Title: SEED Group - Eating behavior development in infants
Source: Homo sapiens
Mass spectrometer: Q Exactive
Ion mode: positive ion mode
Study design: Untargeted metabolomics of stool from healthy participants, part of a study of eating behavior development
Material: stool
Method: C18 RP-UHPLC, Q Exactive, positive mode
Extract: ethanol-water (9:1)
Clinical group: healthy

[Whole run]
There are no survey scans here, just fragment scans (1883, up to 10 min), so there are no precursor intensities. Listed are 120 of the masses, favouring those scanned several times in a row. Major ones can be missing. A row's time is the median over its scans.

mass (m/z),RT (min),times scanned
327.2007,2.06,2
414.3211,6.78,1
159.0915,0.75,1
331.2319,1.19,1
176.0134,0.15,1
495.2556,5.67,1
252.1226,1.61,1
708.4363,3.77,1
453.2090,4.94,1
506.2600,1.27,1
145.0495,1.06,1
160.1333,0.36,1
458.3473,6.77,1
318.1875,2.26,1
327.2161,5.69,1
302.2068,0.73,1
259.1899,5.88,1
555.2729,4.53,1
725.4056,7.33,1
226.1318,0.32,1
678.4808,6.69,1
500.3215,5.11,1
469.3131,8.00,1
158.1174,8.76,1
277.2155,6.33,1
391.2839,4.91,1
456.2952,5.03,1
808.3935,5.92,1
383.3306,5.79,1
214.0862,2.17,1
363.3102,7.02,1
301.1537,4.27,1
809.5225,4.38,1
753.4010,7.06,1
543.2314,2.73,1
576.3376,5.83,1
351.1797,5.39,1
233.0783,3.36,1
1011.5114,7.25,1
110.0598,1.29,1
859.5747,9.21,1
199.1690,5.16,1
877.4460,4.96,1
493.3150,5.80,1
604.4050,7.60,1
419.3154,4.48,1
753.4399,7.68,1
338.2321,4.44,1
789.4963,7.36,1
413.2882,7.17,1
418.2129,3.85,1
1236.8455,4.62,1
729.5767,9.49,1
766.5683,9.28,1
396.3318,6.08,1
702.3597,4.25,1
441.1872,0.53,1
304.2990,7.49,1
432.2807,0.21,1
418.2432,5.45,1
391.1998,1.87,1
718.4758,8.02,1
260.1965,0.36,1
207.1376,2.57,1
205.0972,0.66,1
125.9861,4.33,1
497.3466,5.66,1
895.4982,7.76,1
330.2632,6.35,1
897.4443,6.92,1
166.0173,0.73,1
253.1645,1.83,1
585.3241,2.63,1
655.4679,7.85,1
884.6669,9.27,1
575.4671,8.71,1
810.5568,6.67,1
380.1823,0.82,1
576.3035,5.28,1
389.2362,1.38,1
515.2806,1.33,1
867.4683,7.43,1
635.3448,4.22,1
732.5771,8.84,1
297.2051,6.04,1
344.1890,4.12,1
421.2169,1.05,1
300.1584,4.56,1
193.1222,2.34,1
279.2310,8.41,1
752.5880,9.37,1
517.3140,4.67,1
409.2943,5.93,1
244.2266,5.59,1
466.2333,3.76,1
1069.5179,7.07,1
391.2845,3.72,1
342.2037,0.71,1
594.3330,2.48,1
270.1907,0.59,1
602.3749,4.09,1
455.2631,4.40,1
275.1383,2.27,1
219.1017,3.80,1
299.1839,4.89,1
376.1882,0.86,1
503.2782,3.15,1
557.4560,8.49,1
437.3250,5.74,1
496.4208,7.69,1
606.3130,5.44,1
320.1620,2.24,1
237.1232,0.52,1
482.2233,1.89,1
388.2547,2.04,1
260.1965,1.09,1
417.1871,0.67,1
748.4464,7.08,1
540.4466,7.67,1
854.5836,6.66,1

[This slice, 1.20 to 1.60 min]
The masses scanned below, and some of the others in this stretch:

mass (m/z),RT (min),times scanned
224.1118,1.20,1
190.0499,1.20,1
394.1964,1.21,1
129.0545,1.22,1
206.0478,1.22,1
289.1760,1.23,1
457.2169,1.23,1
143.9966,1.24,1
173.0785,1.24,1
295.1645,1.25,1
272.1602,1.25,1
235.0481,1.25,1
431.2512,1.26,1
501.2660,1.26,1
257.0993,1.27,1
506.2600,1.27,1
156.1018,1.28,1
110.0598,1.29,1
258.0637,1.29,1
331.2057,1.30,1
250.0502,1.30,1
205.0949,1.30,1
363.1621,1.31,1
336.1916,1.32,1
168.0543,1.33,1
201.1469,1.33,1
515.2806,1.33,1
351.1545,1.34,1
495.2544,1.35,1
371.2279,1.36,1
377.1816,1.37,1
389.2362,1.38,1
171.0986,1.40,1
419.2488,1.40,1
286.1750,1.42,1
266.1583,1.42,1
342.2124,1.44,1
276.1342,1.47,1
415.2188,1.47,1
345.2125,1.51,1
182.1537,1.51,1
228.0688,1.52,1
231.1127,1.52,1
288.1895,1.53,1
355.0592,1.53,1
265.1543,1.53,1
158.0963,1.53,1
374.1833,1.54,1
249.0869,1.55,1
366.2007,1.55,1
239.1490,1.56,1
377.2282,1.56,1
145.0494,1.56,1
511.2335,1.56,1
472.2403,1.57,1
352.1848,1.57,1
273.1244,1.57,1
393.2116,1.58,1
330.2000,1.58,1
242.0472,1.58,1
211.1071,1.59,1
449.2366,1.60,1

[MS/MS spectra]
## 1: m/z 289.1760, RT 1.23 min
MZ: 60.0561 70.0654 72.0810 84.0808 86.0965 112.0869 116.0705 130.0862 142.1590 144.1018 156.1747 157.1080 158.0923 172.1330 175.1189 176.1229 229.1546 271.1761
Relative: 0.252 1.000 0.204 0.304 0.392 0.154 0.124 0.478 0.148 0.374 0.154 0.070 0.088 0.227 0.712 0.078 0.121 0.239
C13H25N2O5+; most likely C13H24N2O5 as [M+H]+. No structure assigned. This scan alone may not settle the call.
Annotated peaks:
70.0654 C4H8N+
72.0810 C4H10N+
84.0808 C5H10N+
86.0965 C5H12N+
116.0705 C5H10NO2+
130.0862 C6H12NO2+
142.1590 C9H20N+
144.1018 C7H14NO2+
156.1747 C10H22N+
172.1330 C9H18NO2+
229.1546 C11H21N2O3+

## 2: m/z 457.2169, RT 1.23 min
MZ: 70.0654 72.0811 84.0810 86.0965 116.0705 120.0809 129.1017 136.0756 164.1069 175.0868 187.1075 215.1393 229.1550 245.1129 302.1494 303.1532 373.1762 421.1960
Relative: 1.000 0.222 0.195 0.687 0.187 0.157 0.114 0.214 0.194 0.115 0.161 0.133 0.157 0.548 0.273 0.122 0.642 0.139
C21H33N2O9+; most likely C21H32N2O9 as [M+H]+. No structure assigned. This scan alone may not settle the call.
Annotated peaks:
70.0654 C4H8N+
72.0811 C4H10N+
84.0810 C5H10N+
86.0965 C5H12N+
116.0705 C5H10NO2+
120.0809 C8H10N+
129.1017 C6H13N2O+
136.0756 C8H10NO+
164.1069 C10H14NO+
175.0868 C10H11N2O+
187.1075 C8H15N2O3+
215.1393 C10H19N2O3+
229.1550 C11H21N2O3+
245.1129 C10H17N2O5+
302.1494 C18H22O4+•
373.1762 C20H25N2O5+
421.1960 C21H29N2O7+

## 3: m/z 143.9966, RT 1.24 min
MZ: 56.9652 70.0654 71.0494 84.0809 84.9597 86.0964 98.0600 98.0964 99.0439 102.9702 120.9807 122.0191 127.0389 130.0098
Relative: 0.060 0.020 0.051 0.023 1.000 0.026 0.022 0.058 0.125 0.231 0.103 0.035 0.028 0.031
Formula: undetermined. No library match.

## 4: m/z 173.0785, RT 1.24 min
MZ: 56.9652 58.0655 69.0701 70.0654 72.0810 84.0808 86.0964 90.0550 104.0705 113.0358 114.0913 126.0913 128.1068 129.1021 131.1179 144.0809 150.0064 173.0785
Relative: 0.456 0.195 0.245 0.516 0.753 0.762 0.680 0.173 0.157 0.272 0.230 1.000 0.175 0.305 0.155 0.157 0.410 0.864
Small ions: 104.0705 C4H10NO2+, 70.0654 C4H8N+. Formula: undetermined. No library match.

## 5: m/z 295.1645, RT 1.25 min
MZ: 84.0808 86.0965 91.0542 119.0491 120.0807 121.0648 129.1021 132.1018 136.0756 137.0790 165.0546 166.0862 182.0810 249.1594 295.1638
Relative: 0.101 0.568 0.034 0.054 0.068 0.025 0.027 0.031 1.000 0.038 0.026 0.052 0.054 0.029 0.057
Likely Ile-Tyr, CCC(C)C(N)C(=O)NC(Cc1ccc(O)cc1)C(=O)O or a close isomer (C15H22N2O4, [M+H]+).
Annotated peaks:
84.0808 C5H10N+
86.0965 C5H12N+
119.0491 C8H7O+
120.0807 C8H10N+
136.0756 C8H10NO+
166.0862 C9H12NO2+
182.0810 C9H12NO3+
295.1638 C15H23N2O4+ (precursor)

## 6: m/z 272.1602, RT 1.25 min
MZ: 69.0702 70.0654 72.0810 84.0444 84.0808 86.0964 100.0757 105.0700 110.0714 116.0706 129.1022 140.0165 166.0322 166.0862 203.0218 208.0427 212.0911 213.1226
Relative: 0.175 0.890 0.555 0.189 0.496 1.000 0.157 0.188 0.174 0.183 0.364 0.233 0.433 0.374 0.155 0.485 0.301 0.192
Best ion formula, uncertain: C12H22N3O4+. Likely class: Carboxylic acids and derivatives.
Annotated peaks:
69.0702 C5H9+
70.0654 C4H8N+
72.0810 C4H10N+
84.0444 C4H6NO+
84.0808 C5H10N+
86.0964 C5H12N+
100.0757 C5H10NO+
105.0700 C8H9+
110.0714 C5H8N3+
116.0706 C5H10NO2+
129.1022 C6H13N2O+
166.0862 C9H12NO2+
212.0911 C10H14NO4+
213.1226 C10H17N2O3+

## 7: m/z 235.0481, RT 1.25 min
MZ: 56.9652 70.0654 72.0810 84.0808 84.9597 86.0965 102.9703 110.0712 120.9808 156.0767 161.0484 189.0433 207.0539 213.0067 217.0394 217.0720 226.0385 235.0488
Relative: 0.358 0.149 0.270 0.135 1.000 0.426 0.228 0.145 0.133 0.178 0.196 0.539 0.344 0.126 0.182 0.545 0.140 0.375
Reads as calcium adduct ion (CaC7H15O6+).

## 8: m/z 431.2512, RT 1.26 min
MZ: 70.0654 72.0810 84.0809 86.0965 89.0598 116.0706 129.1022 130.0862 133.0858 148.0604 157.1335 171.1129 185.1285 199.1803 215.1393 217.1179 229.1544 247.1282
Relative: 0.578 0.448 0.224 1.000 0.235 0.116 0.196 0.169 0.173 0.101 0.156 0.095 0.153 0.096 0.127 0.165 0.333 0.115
Best ion formula, uncertain: C19H35N4O7+.
Annotated peaks:
70.0654 C4H8N+
72.0810 C4H10N+
84.0809 C5H10N+
86.0965 C5H12N+
89.0598 C4H9O2+
116.0706 C5H10NO2+
129.1022 C6H13N2O+
130.0862 C6H12NO2+
133.0858 C6H13O3+
148.0604 C5H10NO4+
157.1335 C8H17N2O+
171.1129 C8H15N2O2+
185.1285 C9H17N2O2+
199.1803 C11H23N2O+
215.1393 C10H19N2O3+
217.1179 C9H17N2O4+
229.1544 C11H21N2O3+
247.1282 C10H19N2O5+

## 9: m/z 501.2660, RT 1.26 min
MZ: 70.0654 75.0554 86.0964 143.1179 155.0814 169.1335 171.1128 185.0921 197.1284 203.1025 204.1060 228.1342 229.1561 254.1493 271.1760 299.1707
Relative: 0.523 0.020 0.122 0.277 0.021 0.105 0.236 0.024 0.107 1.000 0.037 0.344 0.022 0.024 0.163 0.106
Small ions: 86.0964 C5H12N+, 70.0654 C4H8N+. Formula: undetermined. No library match.

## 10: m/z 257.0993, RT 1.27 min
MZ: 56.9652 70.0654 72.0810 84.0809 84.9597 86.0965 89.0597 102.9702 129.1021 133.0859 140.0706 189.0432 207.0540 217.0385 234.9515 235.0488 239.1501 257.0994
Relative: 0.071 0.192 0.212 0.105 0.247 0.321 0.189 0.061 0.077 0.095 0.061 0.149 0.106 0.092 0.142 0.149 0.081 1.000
Small ions: 89.0597 C4H9O2+, 86.0965 C5H12N+, 84.0809 C5H10N+, 72.0810 C4H10N+, 70.0654 C4H8N+. Formula: undetermined. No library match.

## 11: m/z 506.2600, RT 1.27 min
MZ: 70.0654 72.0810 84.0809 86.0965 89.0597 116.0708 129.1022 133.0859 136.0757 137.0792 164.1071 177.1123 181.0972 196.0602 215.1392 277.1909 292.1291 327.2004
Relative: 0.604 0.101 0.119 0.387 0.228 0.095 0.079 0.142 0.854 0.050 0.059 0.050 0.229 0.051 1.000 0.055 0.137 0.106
C24H36N5O7+; most likely C24H35N5O7 as [M+H]+. No structure assigned.
Possible structures for C24H35N5O7 [M+H]+ (probability):
0.20 CC(C)C(NC(=O)C1CCCN1C(=O)C(CCC(N)=O)NC(=O)C(N)Cc1ccc(O)cc1)C(=O)O (in silico)
0.04 CC(C)C(NC(=O)C(CCC(N)=O)NC(=O)C(N)Cc1ccc(O)cc1)C(=O)N1CCCC1C(=O)O
0.76 other
Annotated peaks:
70.0654 C4H8N+
72.0810 C4H10N+
84.0809 C5H10N+
86.0965 C5H12N+
116.0708 C5H10NO2+
129.1022 C6H13N2O+
136.0757 C8H10NO+
164.1071 C10H14NO+
181.0972 C9H13N2O2+
196.0602 C9H10NO4+
215.1392 C10H19N2O3+
277.1909 C16H25N2O2+
292.1291 C14H18N3O4+

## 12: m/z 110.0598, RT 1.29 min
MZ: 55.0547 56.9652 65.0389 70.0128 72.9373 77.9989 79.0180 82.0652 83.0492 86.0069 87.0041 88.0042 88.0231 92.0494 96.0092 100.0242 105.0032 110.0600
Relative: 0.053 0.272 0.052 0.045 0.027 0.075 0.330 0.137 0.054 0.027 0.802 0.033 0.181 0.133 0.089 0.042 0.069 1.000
Best ion formula, uncertain: C6H8NO+. This scan alone may not settle the call.

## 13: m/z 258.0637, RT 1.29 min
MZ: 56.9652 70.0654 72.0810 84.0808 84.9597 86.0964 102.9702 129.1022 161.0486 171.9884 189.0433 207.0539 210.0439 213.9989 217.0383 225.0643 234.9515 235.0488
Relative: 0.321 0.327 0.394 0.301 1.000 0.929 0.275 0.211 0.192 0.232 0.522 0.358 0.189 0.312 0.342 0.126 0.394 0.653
Reads as calcium adduct ion (CaC9H16NO5+).

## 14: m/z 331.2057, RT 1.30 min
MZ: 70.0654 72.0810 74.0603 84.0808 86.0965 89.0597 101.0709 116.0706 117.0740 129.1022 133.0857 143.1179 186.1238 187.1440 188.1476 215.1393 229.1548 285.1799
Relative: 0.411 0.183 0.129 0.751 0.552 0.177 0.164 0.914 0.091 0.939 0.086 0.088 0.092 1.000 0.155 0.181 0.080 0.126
Small ions: 116.0706 C5H10NO2+, 101.0709 C4H9N2O+, 89.0597 C4H9O2+, 86.0965 C5H12N+, 84.0808 C5H10N+, 74.0603 C3H8NO+, 72.0810 C4H10N+, 70.0654 C4H8N+. Formula: undetermined. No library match.

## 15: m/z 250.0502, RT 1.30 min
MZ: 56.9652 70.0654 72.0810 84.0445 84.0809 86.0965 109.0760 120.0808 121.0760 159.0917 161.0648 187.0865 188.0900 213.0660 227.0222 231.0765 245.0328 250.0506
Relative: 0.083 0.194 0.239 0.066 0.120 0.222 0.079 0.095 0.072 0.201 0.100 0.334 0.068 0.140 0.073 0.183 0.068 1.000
Small ions: 121.0760 C7H9N2+, 109.0760 C6H9N2+, 86.0965 C5H12N+, 84.0809 C5H10N+, 84.0445 C4H6NO+, 72.0810 C4H10N+, 70.0654 C4H8N+. Formula: undetermined. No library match.

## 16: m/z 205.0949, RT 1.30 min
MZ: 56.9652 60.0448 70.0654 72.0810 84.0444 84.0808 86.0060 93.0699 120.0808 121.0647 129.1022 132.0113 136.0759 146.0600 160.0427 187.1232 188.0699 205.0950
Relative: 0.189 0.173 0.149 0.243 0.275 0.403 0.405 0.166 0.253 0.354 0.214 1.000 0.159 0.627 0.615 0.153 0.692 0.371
Mass differences fit NH3 to 188.0699. Small ions: 136.0759 C8H10NO+, 120.0808 C8H10N+, 93.0699 C7H9+, 84.0808 C5H10N+, 84.0444 C4H6NO+, 72.0810 C4H10N+, 70.0654 C4H8N+, 60.0448 C2H6NO+. Formula: undetermined. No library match.

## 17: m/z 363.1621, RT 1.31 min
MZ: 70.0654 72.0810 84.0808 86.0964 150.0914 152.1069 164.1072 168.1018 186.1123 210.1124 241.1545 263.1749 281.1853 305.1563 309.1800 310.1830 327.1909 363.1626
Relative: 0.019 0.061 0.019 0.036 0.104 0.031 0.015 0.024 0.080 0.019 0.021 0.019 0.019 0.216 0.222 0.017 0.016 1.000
Small ions: 164.1072 C10H14NO+, 86.0964 C5H12N+, 84.0808 C5H10N+, 72.0810 C4H10N+, 70.0654 C4H8N+. Formula: undetermined. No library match.

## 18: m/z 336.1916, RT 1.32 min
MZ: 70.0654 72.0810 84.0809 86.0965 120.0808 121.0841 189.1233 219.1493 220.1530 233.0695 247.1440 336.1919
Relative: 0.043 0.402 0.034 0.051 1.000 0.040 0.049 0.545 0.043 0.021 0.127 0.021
C17H26N3O4+; most likely C17H25N3O4 as [M+H]+. No structure assigned.
Possible structures for C17H25N3O4 [M+H]+ (probability):
0.45 Phe-Val-Ala, CC(NC(=O)C(NC(=O)C(N)Cc1ccccc1)C(C)C)C(=O)O
0.08 Phe-Ala-Val, CC(NC(=O)C(N)Cc1ccccc1)C(=O)NC(C(=O)O)C(C)C
0.47 other
Annotated peaks:
70.0654 C4H8N+
72.0810 C4H10N+
86.0965 C5H12N+
120.0808 C8H10N+
189.1233 C8H17N2O3+
219.1493 C13H19N2O+
247.1440 C14H19N2O2+
336.1919 C17H26N3O4+ (precursor)

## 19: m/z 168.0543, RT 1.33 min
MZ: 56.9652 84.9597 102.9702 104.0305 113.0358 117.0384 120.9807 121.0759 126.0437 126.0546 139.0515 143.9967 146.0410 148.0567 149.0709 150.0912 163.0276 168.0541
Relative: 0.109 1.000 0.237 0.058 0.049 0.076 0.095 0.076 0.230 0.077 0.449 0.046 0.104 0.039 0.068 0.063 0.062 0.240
Likely metal adduct ion.

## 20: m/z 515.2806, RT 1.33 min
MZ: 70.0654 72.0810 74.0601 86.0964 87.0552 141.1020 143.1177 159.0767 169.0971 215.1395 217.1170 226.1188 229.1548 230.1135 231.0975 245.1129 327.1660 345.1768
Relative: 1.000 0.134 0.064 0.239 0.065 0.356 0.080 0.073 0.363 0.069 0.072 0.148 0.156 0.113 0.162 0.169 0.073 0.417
Small ions: 87.0552 C3H7N2O+, 86.0964 C5H12N+, 74.0601 C3H8NO+, 72.0810 C4H10N+, 70.0654 C4H8N+. Tentative formulas, best first: C21H43N2O12+, score 0.16. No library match.

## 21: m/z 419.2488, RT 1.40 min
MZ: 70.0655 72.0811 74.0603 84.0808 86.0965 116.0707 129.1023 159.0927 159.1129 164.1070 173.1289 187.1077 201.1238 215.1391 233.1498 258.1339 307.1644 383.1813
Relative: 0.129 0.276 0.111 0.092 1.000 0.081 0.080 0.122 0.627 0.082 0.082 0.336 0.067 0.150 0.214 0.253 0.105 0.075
C18H35N4O7+; most likely C18H34N4O7 as [M+H]+. No structure assigned.
Annotated peaks:
70.0655 C4H8N+
72.0811 C4H10N+
74.0603 C3H8NO+
84.0808 C5H10N+
86.0965 C5H12N+
116.0707 C5H10NO2+
129.1023 C6H13N2O+
159.1129 C7H15N2O2+
164.1070 C10H14NO+
173.1289 C8H17N2O2+
187.1077 C8H15N2O3+
201.1238 C9H17N2O3+
215.1391 C10H19N2O3+
233.1498 C10H21N2O4+
258.1339 C12H20NO5+
307.1644 C16H23N2O4+

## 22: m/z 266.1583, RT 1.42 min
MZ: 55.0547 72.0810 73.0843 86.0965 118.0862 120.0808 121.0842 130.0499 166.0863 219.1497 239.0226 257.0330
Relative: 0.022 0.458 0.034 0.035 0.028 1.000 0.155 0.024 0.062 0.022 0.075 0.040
Likely Phenylalanylvaline, CC(C)C(NC(=O)C(N)Cc1ccccc1)C(=O)O or a close isomer (C14H20N2O3, [M+H]+). What was isolated is the M+1 isotope of that ion.

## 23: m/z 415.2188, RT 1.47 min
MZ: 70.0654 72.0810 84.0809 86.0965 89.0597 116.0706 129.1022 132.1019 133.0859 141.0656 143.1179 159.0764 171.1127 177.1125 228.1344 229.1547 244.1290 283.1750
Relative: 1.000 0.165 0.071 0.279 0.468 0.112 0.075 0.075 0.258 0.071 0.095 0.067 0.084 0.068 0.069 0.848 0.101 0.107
C18H31N4O7+; most likely C18H30N4O7 as [M+H]+. No structure assigned.
Annotated peaks:
70.0654 C4H8N+
72.0810 C4H10N+
84.0809 C5H10N+
86.0965 C5H12N+
89.0597 C4H9O2+
116.0706 C5H10NO2+
129.1022 C6H13N2O+
132.1019 C6H14NO2+
133.0859 C6H13O3+
141.0656 C6H9N2O2+
143.1179 C7H15N2O+
159.0764 C6H11N2O3+
171.1127 C8H15N2O2+
228.1344 C10H18N3O3+
229.1547 C11H21N2O3+
244.1290 C10H18N3O4+

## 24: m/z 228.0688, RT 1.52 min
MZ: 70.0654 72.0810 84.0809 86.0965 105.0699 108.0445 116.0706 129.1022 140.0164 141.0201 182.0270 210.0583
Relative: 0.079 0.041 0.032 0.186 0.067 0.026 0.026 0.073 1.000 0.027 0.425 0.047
C10H14NO3S+; most likely C10H13NO3S as [M+H]+. No structure assigned.
Annotated peaks:
70.0654 C4H8N+
72.0810 C4H10N+
105.0699 C8H9+
140.0164 C6H6NOS+
182.0270 C8H8NO2S+
210.0583 C10H12NO2S+

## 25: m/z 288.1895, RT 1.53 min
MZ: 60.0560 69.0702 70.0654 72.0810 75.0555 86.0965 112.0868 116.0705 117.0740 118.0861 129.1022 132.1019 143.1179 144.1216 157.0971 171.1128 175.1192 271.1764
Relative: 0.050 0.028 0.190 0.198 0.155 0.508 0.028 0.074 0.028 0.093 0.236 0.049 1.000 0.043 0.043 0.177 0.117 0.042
C13H26N3O4+; most likely C13H25N3O4 as [M+H]+. No structure assigned.
Possible structures for C13H25N3O4 [M+H]+ (probability):
0.23 Gly-Ile-Val, CCC(C)C(NC(=O)CN)C(=O)NC(C(=O)O)C(C)C
0.07 Gly-Leu-Val, CC(C)CC(NC(=O)CN)C(=O)NC(C(=O)O)C(C)C
0.70 other
Annotated peaks:
70.0654 C4H8N+
72.0810 C4H10N+
75.0555 C2H7N2O+
86.0965 C5H12N+
116.0705 C5H10NO2+
118.0861 C5H12NO2+
129.1022 C6H13N2O+
132.1019 C6H14NO2+
143.1179 C7H15N2O+
157.0971 C7H13N2O2+
171.1128 C8H15N2O2+

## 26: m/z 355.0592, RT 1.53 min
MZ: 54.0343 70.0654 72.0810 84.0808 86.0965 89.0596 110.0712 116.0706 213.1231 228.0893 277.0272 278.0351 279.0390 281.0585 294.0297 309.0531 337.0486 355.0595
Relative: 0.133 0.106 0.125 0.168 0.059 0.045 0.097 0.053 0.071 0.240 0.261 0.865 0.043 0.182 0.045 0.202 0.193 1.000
Mass differences fit H2O to 337.0486, CH2O2 to 309.0531, C2H2O3 to 281.0585. Tentative formulas, best first: C14H15N2O7S+, score 0.83. If right, neutral C14H14N2O7S, [M+H]+. If C14H15N2O7S+: assigned product ions: 337.0486 C14H13N2O6S+, 309.0531 C13H13N2O5S+, 281.0585 C12H13N2O4S+, 277.0272 C12H9N2O4S+, 116.0706 C5H10NO2+, 89.0596 C4H9O2+, 84.0808 C5H10N+, 72.0810 C4H10N+, 70.0654 C4H8N+, 54.0343 C3H4N+. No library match.

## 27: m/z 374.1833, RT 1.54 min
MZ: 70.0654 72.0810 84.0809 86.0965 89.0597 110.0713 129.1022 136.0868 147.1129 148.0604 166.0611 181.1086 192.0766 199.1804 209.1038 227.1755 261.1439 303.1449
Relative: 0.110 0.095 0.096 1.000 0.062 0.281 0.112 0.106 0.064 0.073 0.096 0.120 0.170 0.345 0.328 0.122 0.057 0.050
Small ions: 147.1129 C6H15N2O2+, 89.0597 C4H9O2+, 86.0965 C5H12N+, 84.0809 C5H10N+, 72.0810 C4H10N+, 70.0654 C4H8N+. Formula: undetermined. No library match.

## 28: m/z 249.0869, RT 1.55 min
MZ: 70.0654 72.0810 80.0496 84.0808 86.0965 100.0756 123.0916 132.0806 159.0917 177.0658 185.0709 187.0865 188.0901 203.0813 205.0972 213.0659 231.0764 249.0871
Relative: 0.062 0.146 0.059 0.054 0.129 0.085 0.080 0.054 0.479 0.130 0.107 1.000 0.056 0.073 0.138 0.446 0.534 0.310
C12H13N2O4+; most likely C12H12N2O4 as [M+H]+. No structure assigned.
Annotated peaks:
70.0654 C4H8N+
80.0496 C5H6N+
132.0806 C9H10N+
159.0917 C10H11N2+
177.0658 C9H9N2O2+
185.0709 C11H9N2O+
187.0865 C11H11N2O+
203.0813 C11H11N2O2+
205.0972 C11H13N2O2+
213.0659 C12H9N2O2+
231.0764 C12H11N2O3+
249.0871 C12H13N2O4+ (precursor)

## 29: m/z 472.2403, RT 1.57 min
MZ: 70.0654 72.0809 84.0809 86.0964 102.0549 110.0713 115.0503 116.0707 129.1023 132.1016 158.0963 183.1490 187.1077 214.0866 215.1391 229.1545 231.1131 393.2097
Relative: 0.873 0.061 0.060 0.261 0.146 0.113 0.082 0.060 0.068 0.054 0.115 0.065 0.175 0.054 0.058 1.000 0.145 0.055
C20H34N5O8+; most likely C20H33N5O8 as [M+H]+. No structure assigned.
Annotated peaks:
70.0654 C4H8N+
72.0809 C4H10N+
84.0809 C5H10N+
86.0964 C5H12N+
102.0549 C4H8NO2+
110.0713 C5H8N3+
115.0503 C4H7N2O2+
116.0707 C5H10NO2+
129.1023 C6H13N2O+
132.1016 C6H14NO2+
158.0963 C11H12N+
183.1490 C10H19N2O+
187.1077 C8H15N2O3+
214.0866 C13H12NO2+
215.1391 C10H19N2O3+
229.1545 C11H21N2O3+
231.1131 C13H15N2O2+

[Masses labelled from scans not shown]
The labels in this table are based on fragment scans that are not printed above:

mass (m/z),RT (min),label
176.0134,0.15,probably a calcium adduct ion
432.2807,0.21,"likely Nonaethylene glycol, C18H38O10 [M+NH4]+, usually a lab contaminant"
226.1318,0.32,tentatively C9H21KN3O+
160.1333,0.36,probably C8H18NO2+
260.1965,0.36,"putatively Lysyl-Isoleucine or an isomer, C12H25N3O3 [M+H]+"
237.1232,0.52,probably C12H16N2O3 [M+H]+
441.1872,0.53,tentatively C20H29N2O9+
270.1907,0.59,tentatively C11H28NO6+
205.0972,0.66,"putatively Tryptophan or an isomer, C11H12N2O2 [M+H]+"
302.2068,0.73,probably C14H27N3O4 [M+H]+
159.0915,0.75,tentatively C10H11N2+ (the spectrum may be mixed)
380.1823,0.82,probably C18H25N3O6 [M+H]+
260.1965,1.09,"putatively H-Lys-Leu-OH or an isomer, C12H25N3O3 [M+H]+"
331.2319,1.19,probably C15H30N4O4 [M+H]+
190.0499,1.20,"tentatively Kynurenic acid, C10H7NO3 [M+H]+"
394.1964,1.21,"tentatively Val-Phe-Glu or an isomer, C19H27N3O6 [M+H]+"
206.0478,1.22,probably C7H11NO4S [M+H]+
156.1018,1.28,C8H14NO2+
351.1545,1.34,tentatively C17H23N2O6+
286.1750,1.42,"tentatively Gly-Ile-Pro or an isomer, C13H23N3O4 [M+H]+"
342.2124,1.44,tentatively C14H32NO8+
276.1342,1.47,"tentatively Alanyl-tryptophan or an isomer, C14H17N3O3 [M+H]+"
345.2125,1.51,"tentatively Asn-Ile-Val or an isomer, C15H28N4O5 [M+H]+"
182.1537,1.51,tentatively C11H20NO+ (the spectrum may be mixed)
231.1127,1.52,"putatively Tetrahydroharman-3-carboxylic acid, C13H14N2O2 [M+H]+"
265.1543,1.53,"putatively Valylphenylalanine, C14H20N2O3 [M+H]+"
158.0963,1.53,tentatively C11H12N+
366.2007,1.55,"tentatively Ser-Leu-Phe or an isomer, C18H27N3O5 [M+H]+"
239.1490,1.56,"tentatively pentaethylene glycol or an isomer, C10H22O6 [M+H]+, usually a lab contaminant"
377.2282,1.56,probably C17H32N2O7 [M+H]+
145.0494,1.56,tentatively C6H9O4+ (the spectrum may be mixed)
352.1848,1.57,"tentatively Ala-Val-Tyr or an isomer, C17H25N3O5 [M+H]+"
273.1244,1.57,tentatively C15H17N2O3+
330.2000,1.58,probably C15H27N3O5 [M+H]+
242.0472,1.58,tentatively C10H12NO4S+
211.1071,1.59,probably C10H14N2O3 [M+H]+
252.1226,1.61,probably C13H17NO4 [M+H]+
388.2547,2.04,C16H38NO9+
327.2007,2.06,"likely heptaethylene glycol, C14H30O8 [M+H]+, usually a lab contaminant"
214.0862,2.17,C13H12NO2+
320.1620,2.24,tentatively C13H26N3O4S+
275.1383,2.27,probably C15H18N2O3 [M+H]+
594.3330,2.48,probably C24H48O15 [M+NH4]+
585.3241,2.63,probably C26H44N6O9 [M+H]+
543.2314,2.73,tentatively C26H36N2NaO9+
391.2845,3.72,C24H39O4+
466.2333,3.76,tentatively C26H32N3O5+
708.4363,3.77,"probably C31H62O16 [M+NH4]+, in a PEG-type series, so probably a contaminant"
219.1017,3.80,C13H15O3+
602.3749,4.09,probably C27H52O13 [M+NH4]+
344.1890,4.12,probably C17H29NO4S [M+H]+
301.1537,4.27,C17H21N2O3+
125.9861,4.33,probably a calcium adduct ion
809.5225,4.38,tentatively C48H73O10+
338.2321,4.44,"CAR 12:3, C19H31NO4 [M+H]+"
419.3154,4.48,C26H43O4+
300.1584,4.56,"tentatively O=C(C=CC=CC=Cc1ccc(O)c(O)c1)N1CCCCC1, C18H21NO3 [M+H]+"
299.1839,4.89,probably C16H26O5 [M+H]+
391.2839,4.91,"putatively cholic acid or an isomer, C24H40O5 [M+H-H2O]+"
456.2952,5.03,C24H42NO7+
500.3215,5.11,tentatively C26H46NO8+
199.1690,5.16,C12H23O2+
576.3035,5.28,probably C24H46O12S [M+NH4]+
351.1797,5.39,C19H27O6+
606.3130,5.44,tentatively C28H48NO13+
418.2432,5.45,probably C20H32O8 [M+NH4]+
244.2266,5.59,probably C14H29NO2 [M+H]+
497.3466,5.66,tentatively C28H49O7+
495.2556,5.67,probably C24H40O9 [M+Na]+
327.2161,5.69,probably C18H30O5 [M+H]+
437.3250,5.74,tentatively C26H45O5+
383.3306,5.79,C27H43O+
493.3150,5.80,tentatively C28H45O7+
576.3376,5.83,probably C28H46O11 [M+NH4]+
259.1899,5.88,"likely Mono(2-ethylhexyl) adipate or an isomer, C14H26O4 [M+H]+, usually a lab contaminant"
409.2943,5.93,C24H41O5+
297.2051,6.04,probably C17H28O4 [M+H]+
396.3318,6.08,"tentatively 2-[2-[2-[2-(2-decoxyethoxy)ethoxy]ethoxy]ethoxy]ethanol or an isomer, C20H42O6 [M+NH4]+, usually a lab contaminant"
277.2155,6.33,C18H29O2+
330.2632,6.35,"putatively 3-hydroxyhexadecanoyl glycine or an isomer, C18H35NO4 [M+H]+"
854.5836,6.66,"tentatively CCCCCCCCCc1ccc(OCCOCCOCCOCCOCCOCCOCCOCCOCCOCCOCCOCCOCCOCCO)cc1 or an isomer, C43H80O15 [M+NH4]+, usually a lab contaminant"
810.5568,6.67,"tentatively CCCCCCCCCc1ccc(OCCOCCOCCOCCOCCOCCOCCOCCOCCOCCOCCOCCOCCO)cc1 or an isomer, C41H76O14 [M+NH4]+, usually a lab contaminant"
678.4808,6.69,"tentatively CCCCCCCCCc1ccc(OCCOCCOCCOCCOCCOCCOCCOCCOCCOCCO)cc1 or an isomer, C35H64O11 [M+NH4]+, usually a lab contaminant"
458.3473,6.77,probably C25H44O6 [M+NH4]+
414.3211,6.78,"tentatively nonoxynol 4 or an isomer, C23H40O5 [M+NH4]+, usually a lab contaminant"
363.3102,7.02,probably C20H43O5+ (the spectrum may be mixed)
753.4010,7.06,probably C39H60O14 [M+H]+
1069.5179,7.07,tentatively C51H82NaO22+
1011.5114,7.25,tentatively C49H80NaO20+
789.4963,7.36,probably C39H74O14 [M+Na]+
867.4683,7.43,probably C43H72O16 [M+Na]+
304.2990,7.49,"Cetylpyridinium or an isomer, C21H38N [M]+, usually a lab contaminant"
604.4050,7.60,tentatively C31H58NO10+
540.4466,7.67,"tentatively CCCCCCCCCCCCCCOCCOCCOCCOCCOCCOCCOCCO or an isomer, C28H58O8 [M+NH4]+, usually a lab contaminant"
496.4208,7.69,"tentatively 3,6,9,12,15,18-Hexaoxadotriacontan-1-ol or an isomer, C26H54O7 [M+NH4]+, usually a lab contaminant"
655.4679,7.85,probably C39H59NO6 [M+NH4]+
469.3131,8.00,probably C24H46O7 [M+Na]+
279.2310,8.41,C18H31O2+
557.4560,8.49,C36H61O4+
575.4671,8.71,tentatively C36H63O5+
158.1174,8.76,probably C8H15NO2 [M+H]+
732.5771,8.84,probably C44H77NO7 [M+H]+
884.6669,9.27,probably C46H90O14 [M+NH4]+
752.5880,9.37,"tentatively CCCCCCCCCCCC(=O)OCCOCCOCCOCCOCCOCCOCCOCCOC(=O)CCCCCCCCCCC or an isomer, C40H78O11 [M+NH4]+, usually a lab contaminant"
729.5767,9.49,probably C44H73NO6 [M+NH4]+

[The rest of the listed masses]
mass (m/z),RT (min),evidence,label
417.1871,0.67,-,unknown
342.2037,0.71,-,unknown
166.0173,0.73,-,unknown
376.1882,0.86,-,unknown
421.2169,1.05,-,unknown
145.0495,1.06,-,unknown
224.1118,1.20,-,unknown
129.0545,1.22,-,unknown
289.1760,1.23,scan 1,probably C13H24N2O5 [M+H]+
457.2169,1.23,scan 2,probably C21H32N2O9 [M+H]+
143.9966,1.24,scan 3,unknown
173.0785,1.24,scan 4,unknown
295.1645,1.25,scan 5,"likely Ile-Tyr or an isomer, C15H22N2O4 [M+H]+"
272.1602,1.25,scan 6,tentatively C12H22N3O4+
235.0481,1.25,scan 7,probably a calcium adduct ion
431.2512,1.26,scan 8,tentatively C19H35N4O7+
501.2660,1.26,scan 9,unknown
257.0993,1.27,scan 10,unknown
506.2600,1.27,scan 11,probably C24H35N5O7 [M+H]+
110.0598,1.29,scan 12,tentatively C6H8NO+
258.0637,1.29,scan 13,probably a calcium adduct ion
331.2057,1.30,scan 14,unknown
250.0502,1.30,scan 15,unknown
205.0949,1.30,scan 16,unknown
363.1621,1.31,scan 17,unknown
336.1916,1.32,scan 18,probably C17H25N3O4 [M+H]+
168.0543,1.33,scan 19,probably a metal adduct ion
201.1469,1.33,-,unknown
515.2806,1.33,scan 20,unknown
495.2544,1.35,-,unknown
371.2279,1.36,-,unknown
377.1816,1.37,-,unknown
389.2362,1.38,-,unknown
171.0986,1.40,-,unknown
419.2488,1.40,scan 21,probably C18H34N4O7 [M+H]+
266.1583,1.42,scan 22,perhaps an isotope peak of C14H21N2O3+
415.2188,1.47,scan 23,probably C18H30N4O7 [M+H]+
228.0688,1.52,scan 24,probably C10H13NO3S [M+H]+
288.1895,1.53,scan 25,probably C13H25N3O4 [M+H]+
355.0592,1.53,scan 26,unknown
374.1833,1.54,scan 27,unknown
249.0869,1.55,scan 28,probably C12H12N2O4 [M+H]+
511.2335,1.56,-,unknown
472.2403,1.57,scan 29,probably C20H33N5O8 [M+H]+
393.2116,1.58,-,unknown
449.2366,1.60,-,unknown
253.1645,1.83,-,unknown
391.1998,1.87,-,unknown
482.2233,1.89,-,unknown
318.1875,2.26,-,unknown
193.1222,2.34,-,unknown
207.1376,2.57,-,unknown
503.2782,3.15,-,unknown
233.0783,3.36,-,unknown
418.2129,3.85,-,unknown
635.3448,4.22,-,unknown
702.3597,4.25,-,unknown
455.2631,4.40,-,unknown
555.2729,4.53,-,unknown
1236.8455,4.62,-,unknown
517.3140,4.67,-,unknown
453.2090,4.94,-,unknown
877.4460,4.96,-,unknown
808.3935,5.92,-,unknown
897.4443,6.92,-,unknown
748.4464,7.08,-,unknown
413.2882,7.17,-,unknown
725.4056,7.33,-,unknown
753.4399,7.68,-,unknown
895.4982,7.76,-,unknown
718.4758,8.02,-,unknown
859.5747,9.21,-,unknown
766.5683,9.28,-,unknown